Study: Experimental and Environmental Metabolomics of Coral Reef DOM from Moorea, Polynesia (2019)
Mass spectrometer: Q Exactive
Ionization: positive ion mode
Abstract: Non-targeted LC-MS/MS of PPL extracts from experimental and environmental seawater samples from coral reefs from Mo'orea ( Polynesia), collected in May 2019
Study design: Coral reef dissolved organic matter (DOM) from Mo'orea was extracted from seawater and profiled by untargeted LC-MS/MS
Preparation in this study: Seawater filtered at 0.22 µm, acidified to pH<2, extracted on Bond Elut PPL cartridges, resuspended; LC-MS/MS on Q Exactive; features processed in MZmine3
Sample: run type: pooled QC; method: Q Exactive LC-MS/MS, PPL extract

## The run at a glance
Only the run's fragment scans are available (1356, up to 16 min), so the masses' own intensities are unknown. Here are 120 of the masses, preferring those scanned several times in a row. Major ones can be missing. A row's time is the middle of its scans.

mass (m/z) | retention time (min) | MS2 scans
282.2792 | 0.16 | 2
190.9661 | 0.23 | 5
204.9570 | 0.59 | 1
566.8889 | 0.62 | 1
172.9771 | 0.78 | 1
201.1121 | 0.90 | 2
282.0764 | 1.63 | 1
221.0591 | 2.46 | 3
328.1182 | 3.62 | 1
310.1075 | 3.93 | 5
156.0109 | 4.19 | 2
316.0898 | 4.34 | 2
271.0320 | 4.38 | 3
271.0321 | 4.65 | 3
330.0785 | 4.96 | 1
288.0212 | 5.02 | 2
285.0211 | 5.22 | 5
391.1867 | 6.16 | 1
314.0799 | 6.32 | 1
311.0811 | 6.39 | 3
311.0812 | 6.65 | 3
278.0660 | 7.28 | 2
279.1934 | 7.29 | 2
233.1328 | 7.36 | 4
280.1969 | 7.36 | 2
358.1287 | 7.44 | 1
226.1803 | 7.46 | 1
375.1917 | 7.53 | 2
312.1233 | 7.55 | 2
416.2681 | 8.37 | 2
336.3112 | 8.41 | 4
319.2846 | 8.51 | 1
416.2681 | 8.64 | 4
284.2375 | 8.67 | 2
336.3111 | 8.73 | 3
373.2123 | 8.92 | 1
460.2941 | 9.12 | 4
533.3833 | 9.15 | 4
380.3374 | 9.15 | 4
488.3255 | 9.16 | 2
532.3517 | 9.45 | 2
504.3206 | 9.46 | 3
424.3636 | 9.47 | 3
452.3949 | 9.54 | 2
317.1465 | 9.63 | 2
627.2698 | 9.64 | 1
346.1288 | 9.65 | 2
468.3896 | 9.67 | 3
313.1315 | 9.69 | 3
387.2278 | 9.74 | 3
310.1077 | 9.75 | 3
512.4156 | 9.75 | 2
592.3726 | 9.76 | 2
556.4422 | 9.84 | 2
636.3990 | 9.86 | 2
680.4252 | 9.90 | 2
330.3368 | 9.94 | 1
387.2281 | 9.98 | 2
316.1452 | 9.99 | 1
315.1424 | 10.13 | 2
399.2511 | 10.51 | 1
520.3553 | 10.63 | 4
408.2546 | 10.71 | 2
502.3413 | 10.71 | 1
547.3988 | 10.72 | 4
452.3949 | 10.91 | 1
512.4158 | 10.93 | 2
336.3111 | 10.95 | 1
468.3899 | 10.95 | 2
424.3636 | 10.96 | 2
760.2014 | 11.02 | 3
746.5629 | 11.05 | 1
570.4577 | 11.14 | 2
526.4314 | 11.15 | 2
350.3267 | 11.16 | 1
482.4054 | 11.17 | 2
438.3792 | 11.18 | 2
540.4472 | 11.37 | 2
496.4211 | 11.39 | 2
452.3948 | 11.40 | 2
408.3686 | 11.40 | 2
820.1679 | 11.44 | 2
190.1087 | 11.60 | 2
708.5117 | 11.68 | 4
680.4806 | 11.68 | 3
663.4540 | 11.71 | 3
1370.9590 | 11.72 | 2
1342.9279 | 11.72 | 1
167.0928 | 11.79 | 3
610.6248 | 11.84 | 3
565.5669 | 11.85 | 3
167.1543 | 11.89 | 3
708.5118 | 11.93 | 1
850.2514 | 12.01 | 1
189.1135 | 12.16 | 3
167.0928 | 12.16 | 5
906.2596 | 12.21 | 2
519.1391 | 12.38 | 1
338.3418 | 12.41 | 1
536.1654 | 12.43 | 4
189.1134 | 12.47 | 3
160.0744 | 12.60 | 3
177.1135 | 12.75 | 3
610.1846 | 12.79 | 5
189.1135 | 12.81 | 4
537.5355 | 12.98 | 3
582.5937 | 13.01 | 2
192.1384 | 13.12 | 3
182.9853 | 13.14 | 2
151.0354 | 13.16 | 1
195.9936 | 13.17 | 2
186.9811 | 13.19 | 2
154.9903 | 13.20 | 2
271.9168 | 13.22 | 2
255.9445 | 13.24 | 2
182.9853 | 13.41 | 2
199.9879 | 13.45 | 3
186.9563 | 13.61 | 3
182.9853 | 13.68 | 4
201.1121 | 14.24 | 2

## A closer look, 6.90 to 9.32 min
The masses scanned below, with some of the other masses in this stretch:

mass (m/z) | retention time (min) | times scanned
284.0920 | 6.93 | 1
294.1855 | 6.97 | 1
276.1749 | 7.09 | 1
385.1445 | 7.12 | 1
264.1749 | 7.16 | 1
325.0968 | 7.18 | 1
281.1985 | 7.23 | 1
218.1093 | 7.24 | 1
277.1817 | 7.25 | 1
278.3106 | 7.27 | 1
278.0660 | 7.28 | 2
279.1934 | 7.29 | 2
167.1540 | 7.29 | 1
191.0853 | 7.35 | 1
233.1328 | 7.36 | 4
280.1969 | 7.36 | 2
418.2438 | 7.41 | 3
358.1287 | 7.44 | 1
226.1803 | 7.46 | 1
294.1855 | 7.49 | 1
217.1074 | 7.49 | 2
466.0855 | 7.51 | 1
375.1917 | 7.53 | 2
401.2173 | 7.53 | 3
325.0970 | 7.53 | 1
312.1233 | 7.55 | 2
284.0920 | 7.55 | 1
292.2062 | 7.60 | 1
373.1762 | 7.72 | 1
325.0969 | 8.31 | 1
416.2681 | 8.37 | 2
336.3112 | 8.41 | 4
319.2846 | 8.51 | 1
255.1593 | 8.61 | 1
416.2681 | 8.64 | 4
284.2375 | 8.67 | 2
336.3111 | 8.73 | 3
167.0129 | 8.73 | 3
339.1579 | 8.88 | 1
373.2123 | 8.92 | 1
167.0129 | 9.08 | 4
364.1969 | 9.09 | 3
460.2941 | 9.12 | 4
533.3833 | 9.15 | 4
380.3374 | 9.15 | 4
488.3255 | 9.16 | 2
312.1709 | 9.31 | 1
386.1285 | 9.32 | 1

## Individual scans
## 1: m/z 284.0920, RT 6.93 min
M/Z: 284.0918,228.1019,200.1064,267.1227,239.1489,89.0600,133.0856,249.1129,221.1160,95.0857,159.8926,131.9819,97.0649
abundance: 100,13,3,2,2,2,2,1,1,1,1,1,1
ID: Tentative formulas, best first: C16H14NO4+, score 0.85. Top candidate: [M+H]+ of C16H13NO4. Assuming C16H14NO4+: assigned ions: 228.1019 C14H14NO2+, 200.1064 C13H14NO+, 97.0649 C6H9O+. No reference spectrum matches.

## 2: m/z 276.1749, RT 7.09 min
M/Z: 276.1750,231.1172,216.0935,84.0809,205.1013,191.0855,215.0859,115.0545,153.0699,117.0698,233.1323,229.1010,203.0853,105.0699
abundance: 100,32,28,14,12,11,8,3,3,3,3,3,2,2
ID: C20H21N, seen as [M+H]+. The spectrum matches cyclobenzaprine, CN(C)CCC=C1c2ccccc2C=Cc2ccccc21 (MSI level 2).
Peaks:
  276.1750 precursor
  233.1323 C18H17+ (loss of C2H5N)
  231.1172 C18H15+ (loss of C2H7N)
  216.0935 C17H12+•
  205.1013 C16H13+ (piece *C=C1c2ccccc2C=Cc2ccccc21)
  203.0853 C16H11+ (piece *C=C1c2ccccc2C=Cc2ccccc21)
  191.0855 C15H11+ (loss of C5H11N)
  153.0699 C12H9+
  117.0698 C9H9+
  115.0545 C9H7+
  105.0699 C8H9+
  84.0809 C5H10N+

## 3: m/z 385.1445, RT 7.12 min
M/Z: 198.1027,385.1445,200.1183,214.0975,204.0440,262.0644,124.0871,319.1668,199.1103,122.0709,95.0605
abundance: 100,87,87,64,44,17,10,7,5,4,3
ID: Likely formula C18H20N6O2S ([M+H]+, ion C18H21N6O2S+). Estimated probability 0.98.
Ranked candidates for C18H20N6O2S [M+H]+:
  Cc1cc(C)nc(Nc2ccc(S(=O)(=O)Nc3nc(C)cc(C)n3)cc2)n1 (in silico): 23%
  other: 77%
Peaks:
  385.1445 precursor
  319.1668 C18H19N6+ (loss of H2O2S)
  262.0644 C12H12N3O2S+
  214.0975 C12H12N3O+
  200.1183 C12H14N3+
  124.0871 C6H10N3+
  122.0709 C6H8N3+

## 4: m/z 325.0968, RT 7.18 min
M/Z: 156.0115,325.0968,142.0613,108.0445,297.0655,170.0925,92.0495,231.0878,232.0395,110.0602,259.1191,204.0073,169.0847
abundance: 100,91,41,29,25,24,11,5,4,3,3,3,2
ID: Likely formula C13H16N4O4S ([M+H]+, ion C13H17N4O4S+). Estimated probability 1.00.
Ranked candidates for C13H16N4O4S [M+H]+:
  CCOc1nc(NS(=O)(=O)c2ccc(N)cc2)cc(OC)n1 (in silico): 9%
  CCOc1cc(NS(=O)(=O)c2ccc(N)cc2)nc(OC)n1 (in silico): 5%
  CCOc1cc(OC)nc(NS(=O)(=O)c2ccc(N)cc2)n1 (in silico): 3%
  other: 83%
Peaks:
  325.0968 precursor
  297.0655 C11H13N4O4S+ (loss of C2H4)
  231.0878 C11H11N4O2+ (loss of C2H6O2S)
  170.0925 C7H12N3O2+
  156.0115 C6H6NO2S+
  142.0613 C5H8N3O2+
  108.0445 C6H6NO+
  92.0495 C6H6N+

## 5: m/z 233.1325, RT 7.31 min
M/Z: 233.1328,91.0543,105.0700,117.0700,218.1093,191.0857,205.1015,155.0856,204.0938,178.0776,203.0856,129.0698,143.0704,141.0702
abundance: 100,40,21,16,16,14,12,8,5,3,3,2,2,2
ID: Ion formula C18H17+; adduct and structure open. Estimated probability 1.00.
Peaks:
  233.1328 precursor
  218.1093 C17H14+•
  205.1015 C16H13+ (loss of C2H4)
  204.0938 C16H12+•
  203.0856 C16H11+ (loss of C2H6)
  191.0857 C15H11+ (loss of C3H6)
  155.0856 C12H11+ (loss of C6H6)
  141.0702 C11H9+ (loss of C7H8)
  129.0698 C10H9+
  117.0700 C9H9+
  105.0700 C8H9+
  91.0543 C7H7+

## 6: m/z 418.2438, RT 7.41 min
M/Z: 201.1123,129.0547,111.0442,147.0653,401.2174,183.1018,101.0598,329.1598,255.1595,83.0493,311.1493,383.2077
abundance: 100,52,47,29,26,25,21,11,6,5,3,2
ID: C20H32O8, [M+NH4]+: (AA-BD)2 cylic or an isomer (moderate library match). O=C1CCCCC(=O)OCCCCOC(=O)CCCCC(=O)OCCCCO1.
Peaks:
  401.2174 C20H33O8+ (loss of NH3)
  255.1595 C14H23O4+
  201.1123 C10H17O4+
  183.1018 C10H15O3+
  147.0653 C6H11O4+
  129.0547 C6H9O3+
  111.0442 C6H7O2+
  101.0598 C5H9O2+
  83.0493 C5H7O+

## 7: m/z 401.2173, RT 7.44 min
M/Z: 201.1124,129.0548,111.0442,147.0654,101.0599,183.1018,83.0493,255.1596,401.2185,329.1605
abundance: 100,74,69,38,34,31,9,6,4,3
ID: Ion formula C20H33O8+; adduct and structure open. Estimated probability 1.00. Likely class: Carboxylic acids and derivatives.
Peaks:
  401.2185 precursor
  255.1596 C14H23O4+
  201.1124 C10H17O4+
  183.1018 C10H15O3+
  147.0654 C6H11O4+
  129.0548 C6H9O3+
  111.0442 C6H7O2+
  101.0599 C5H9O2+
  83.0493 C5H7O+

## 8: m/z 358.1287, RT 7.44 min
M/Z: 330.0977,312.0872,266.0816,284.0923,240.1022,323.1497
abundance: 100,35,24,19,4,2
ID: Likely formula C19H19NO6 ([M+H]+, ion C19H20NO6+). Estimated probability 0.86.
Ranked candidates for C19H19NO6 [M+H]+:
  CCOC(=O)c1cn2c(cc1=O)-c1cc3c(cc1CC2)OCC(O)CO3: 10%
  other: 90%
Peaks:
  330.0977 C17H16NO6+ (loss of C2H4)
  312.0872 C17H14NO5+ (loss of C2H6O)
  284.0923 C16H14NO4+ (loss of C3H6O2)
  266.0816 C16H12NO3+ (loss of C3H8O3)

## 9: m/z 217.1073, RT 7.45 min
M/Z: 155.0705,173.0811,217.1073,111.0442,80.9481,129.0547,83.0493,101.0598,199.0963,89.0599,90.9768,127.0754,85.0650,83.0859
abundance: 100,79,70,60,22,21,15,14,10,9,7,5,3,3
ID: Ion formula C10H17O5+; adduct and structure open. Estimated probability 0.99.
Peaks:
  217.1073 precursor
  199.0963 C10H15O4+ (loss of H2O)
  173.0811 C8H13O4+ (loss of C2H4O)
  155.0705 C8H11O3+ (loss of C2H6O2)
  129.0547 C6H9O3+ (loss of C4H8O2)
  127.0754 C7H11O2+ (loss of C3H6O3)
  111.0442 C6H7O2+
  101.0598 C5H9O2+
  89.0599 C4H9O2+
  83.0493 C5H7O+

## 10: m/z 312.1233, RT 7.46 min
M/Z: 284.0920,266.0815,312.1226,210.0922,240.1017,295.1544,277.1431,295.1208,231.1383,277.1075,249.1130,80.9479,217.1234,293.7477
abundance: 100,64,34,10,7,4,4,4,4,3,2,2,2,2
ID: Ion formula C18H18NO4+; adduct and structure open. Estimated probability 1.00.
Peaks:
  312.1226 precursor
  284.0920 C16H14NO4+ (loss of C2H4)
  266.0815 C16H12NO3+ (loss of C2H6O)
  240.1017 C15H14NO2+ (loss of C3H4O2)
  210.0922 C14H12NO+

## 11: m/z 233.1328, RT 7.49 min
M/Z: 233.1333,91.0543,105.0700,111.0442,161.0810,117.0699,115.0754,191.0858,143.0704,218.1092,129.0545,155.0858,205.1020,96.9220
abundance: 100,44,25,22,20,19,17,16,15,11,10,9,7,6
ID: Ion formula C18H17+; adduct and structure open. Possibly formed in the source. Estimated probability 0.94.
Peaks:
  233.1333 precursor
  218.1092 C17H14+•
  205.1020 C16H13+ (loss of C2H4)
  191.0858 C15H11+ (loss of C3H6)
  155.0858 C12H11+ (loss of C6H6)
  117.0699 C9H9+
  105.0700 C8H9+
  91.0543 C7H7+

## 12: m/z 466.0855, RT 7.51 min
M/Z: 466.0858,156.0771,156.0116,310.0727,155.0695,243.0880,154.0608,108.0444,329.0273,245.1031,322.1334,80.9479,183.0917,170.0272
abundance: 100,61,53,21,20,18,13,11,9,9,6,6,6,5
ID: Tentatively COc1cc(NS(=O)(=O)c2ccc(NS(=O)(=O)c3ccc(N)cc3)cc2)nc(OC)n1 (C18H19N5O6S2, [M+H]+). Estimated probability 0.63.
Ranked candidates for C18H19N5O6S2 [M+H]+:
  COc1cc(NS(=O)(=O)c2ccc(NS(=O)(=O)c3ccc(N)cc3)cc2)nc(OC)n1: 63%
  COc1ncnc(NS(=O)(=O)c2ccc(NS(=O)(=O)c3ccc(N)cc3)cc2)c1OC: 8%
  other: 29%
Peaks:
  466.0858 precursor
  329.0273 C12H13N2O5S2+
  310.0727 C12H14N4O4S+•
  170.0272 C7H8NO2S+
  156.0771 C6H10N3O2+
  156.0116 C6H6NO2S+
  155.0695 C8H11O3+
  154.0608 C6H8N3O2+
  108.0444 C6H6NO+

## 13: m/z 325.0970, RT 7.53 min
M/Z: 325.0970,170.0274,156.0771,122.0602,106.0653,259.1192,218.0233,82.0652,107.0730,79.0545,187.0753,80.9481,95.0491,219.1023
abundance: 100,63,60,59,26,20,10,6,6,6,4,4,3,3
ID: Likely formula C13H16N4O4S ([M+H]+, ion C13H17N4O4S+). Estimated probability 0.98. Likely class: Benzene and substituted derivatives.
Ranked candidates for C13H16N4O4S [M+H]+:
  CNc1ccc(S(=O)(=O)Nc2cc(OC)nc(OC)n2)cc1 (in silico): 15%
  other: 85%
Peaks:
  325.0970 precursor
  259.1192 C13H15N4O2+ (loss of H2O2S)
  218.0233 C6H8N3O4S+
  170.0274 C7H8NO2S+
  156.0771 C6H10N3O2+
  122.0602 C7H8NO+
  106.0653 C7H8N+
  95.0491 C6H7O+
  82.0652 C5H8N+
  79.0545 C6H7+

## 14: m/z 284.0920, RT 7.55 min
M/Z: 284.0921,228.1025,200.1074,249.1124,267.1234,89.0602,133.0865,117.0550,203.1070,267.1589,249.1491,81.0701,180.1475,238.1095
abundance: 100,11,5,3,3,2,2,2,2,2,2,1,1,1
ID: Best ion formula, uncertain: C16H14NO4+.

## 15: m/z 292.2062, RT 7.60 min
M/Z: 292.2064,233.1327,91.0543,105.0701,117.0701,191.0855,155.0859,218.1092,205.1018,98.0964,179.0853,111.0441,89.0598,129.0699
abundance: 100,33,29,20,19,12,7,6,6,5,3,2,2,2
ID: Likely formula C21H25N ([M+H]+, ion C21H26N+). Estimated probability 0.97.
Ranked candidates:
  CCN(C)CCC=C1c2ccccc2CCc2ccccc21 as [M+H]+: 44%
  CC(C)NCCC=C1c2ccccc2CCc2ccccc21 as [M+H]+: 17%
  C[N+](C)(C)CCC=C1c2ccccc2CCc2ccccc21 as [M]+: 6%
  other: 33%
Peaks:
  292.2064 precursor
  233.1327 C18H17+ (loss of C3H9N)
  218.1092 C17H14+•
  205.1018 C16H13+ (loss of C5H13N)
  191.0855 C15H11+
  179.0853 C14H11+
  155.0859 C12H11+
  129.0699 C10H9+
  117.0701 C9H9+
  105.0701 C8H9+
  98.0964 C6H12N+
  91.0543 C7H7+

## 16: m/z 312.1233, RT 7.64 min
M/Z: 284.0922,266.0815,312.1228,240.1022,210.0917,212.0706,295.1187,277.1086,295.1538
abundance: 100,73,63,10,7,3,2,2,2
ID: Ion formula C18H18NO4+; adduct and structure open. Estimated probability 1.00.
Peaks:
  312.1228 precursor
  284.0922 C16H14NO4+ (loss of C2H4)
  266.0815 C16H12NO3+ (loss of C2H6O)
  240.1022 C15H14NO2+ (loss of C3H4O2)
  210.0917 C14H12NO+

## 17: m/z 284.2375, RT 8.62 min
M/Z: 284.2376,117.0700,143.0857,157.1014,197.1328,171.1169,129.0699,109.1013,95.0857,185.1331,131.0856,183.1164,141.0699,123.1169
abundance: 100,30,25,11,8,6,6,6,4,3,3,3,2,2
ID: Ion formula C20H30N+; adduct and structure open. Estimated probability 1.00.
Peaks:
  284.2376 precursor
  197.1328 C15H17+ (loss of C5H13N)
  185.1331 C14H17+ (loss of C6H13N)
  183.1164 C14H15+
  171.1169 C13H15+
  157.1014 C12H13+
  143.0857 C11H11+
  141.0699 C11H9+
  131.0856 C10H11+
  129.0699 C10H9+
  123.1169 C9H15+
  117.0700 C9H9+
  109.1013 C8H13+
  95.0857 C7H11+

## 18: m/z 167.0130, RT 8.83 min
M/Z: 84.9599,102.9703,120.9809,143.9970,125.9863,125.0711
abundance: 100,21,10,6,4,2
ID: Likely inorganic or metal-containing ion. Estimated probability 0.80.

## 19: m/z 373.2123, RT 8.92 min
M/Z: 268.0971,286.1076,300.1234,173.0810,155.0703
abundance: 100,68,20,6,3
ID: Best ion formula, uncertain: C21H29N2O4+. This ion alone may not settle the call. Some main peaks are unassigned, so the spectrum may be mixed.

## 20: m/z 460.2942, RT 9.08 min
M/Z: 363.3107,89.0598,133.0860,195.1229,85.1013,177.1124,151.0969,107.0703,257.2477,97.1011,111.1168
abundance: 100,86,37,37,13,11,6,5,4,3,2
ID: Likely CCCCCCCCCCCCOCCOCCOCCOCCOS(=O)(=O)O or a close isomer (C20H42O8S, [M+NH4]+). Estimated probability 0.75.
Peaks:
  363.3107 C20H43O5+ (loss of H3NO3S)
  257.2477 C16H33O2+
  195.1229 C8H19O5+
  177.1124 C8H17O4+
  151.0969 C6H15O4+
  133.0860 C6H13O3+
  107.0703 C4H11O3+
  89.0598 C4H9O2+
  85.1013 C6H13+

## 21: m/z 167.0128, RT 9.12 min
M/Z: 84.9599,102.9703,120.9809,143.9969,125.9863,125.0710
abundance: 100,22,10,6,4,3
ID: Likely inorganic or metal-containing ion. Estimated probability 0.80.

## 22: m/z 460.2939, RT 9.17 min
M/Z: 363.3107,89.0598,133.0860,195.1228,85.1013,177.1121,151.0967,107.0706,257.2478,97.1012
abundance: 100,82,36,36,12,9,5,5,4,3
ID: Likely CCCCCCCCCCCCOCCOCCOCCOCCOS(=O)(=O)O or a close isomer (C20H42O8S, [M+NH4]+). Estimated probability 0.75.
Peaks:
  363.3107 C20H43O5+ (loss of H3NO3S)
  195.1228 C8H19O5+
  177.1121 C8H17O4+
  151.0967 C6H15O4+
  133.0860 C6H13O3+
  107.0706 C4H11O3+
  89.0598 C4H9O2+
  85.1013 C6H13+

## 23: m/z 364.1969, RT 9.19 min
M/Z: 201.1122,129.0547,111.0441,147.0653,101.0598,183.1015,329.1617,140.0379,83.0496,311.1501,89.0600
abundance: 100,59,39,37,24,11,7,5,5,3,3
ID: [M+NH4]+ of C16H26O8; a weak lead is 6-[4-(5-carboxypentanoyloxy)butoxy]-6-oxohexanoic acid, O=C(O)CCCCC(=O)OCCCCOC(=O)CCCCC(=O)O or something close to it. Estimated probability 0.51.
Ranked candidates for C16H26O8 [M+NH4]+:
  6-[4-(5-carboxypentanoyloxy)butoxy]-6-oxohexanoic acid, O=C(O)CCCCC(=O)OCCCCOC(=O)CCCCC(=O)O: 41%
  6-[3-(5-carboxypentanoyloxy)butoxy]-6-oxohexanoic acid, CC(CCOC(=O)CCCCC(=O)O)OC(=O)CCCCC(=O)O: 15%
  other: 44%
Peaks:
  201.1122 C10H17O4+
  183.1015 C10H15O3+
  147.0653 C6H11O4+
  129.0547 C6H9O3+
  111.0441 C6H7O2+
  101.0598 C5H9O2+
  83.0496 C5H7O+

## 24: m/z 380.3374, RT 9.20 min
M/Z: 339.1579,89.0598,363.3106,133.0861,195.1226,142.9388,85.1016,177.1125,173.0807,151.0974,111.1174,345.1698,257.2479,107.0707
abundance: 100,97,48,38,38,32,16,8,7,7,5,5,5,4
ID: Ion formula C20H46NO5+; adduct and structure open. Estimated probability 0.98.
Peaks:
  363.3106 C20H43O5+ (loss of NH3)
  195.1226 C8H19O5+
  151.0974 C6H15O4+
  111.1174 C8H15+
  107.0707 C4H11O3+
  85.1016 C6H13+

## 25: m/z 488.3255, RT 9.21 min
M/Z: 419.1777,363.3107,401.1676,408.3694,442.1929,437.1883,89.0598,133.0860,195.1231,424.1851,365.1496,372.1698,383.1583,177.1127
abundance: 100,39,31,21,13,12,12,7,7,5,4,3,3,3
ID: Precursor loses SO3 to 408.3694. Low-mass fragments fit 133.0860 C6H13O3+, 89.0598 C4H9O2+. No formula scored well. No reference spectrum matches.

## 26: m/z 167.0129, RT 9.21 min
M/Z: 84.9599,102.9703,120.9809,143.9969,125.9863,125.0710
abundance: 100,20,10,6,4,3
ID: Likely inorganic or metal-containing ion. Estimated probability 0.80.

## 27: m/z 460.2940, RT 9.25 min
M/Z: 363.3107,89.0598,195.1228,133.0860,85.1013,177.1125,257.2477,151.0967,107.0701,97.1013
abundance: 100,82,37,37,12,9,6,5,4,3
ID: Likely CCCCCCCCCCCCOCCOCCOCCOCCOS(=O)(=O)O or a close isomer (C20H42O8S, [M+NH4]+). Estimated probability 0.75.
Peaks:
  363.3107 C20H43O5+ (loss of H3NO3S)
  257.2477 C16H33O2+
  195.1228 C8H19O5+
  177.1125 C8H17O4+
  151.0967 C6H15O4+
  133.0860 C6H13O3+
  89.0598 C4H9O2+
  85.1013 C6H13+

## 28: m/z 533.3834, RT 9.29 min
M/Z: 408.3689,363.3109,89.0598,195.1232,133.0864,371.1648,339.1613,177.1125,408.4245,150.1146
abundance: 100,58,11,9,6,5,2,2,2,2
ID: Best ion formula, uncertain: C32H53O6+. This ion alone may not settle the call. Some main peaks are unassigned, so the spectrum may be mixed.

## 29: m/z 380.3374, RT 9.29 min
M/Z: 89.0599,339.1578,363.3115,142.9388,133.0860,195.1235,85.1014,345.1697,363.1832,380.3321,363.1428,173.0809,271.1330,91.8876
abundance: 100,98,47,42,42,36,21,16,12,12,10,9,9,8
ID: Likely 3,6,9,12-Tetraoxatetracosan-1-ol, CCCCCCCCCCCCOCCOCCOCCOCCO or a close isomer (C20H42O5, [M+NH4]+). Estimated probability 0.82.
Peaks:
  363.3115 C20H43O5+ (loss of NH3)
  195.1235 C8H19O5+
  85.1014 C6H13+

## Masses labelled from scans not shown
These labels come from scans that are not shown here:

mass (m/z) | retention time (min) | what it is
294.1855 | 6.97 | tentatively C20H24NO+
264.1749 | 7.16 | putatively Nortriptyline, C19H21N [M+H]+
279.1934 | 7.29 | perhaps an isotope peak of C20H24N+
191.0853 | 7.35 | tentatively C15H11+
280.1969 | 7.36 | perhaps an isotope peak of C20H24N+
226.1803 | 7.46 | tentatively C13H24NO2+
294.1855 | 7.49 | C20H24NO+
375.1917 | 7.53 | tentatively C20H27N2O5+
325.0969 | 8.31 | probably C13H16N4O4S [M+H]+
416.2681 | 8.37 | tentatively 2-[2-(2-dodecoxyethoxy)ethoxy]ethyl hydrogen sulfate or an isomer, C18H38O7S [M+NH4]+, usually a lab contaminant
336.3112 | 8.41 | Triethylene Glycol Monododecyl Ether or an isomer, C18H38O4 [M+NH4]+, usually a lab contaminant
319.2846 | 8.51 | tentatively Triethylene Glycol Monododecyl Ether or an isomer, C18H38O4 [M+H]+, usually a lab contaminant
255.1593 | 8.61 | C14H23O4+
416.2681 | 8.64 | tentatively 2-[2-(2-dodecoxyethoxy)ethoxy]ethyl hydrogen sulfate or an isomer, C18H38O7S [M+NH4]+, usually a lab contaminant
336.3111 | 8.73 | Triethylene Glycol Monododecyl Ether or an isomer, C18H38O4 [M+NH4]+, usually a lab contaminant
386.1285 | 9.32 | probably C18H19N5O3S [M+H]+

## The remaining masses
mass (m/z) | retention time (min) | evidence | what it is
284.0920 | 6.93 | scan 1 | unknown
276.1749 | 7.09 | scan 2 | putatively cyclobenzaprine, C20H21N [M+H]+
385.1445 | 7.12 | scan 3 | probably C18H20N6O2S [M+H]+
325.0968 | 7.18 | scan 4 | probably C13H16N4O4S [M+H]+
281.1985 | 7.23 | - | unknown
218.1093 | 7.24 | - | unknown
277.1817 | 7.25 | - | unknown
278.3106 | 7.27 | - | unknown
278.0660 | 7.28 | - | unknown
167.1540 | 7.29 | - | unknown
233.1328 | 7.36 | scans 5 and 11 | C18H17+
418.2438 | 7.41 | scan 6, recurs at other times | tentatively (AA-BD)2 cylic or an isomer, C20H32O8 [M+NH4]+, usually a lab contaminant (perhaps background, or a peak's tail)
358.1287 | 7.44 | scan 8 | probably C19H19NO6 [M+H]+
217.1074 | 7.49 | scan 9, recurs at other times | C10H17O5+ (perhaps background, or a peak's tail)
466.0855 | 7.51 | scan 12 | tentatively COc1cc(NS(=O)(=O)c2ccc(NS(=O)(=O)c3ccc(N)cc3)cc2)nc(OC)n1, C18H19N5O6S2 [M+H]+, often an added standard
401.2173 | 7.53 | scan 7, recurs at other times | C20H33O8+ (perhaps background, or a peak's tail)
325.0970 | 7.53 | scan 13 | probably C13H16N4O4S [M+H]+
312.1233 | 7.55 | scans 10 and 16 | C18H18NO4+
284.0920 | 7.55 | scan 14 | tentatively C16H14NO4+
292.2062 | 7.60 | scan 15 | probably C21H25N [M+H]+
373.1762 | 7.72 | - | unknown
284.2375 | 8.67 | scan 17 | C20H30N+
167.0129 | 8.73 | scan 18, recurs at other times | probably an inorganic or metal-containing ion (perhaps background, or a peak's tail)
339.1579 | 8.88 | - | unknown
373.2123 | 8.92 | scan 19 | tentatively C21H29N2O4+ (the spectrum may be mixed)
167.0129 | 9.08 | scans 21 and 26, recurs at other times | probably an inorganic or metal-containing ion (perhaps background, or a peak's tail)
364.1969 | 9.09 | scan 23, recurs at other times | tentatively 6-[4-(5-carboxypentanoyloxy)butoxy]-6-oxohexanoic acid or an isomer, C16H26O8 [M+NH4]+, usually a lab contaminant (perhaps background, or a peak's tail)
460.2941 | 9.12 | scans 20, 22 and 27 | likely CCCCCCCCCCCCOCCOCCOCCOCCOS(=O)(=O)O or an isomer, C20H42O8S [M+NH4]+, usually a lab contaminant
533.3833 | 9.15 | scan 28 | tentatively C32H53O6+ (the spectrum may be mixed)
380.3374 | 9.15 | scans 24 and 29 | likely 3,6,9,12-Tetraoxatetracosan-1-ol or an isomer, C20H42O5 [M+NH4]+, usually a lab contaminant
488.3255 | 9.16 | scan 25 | unknown
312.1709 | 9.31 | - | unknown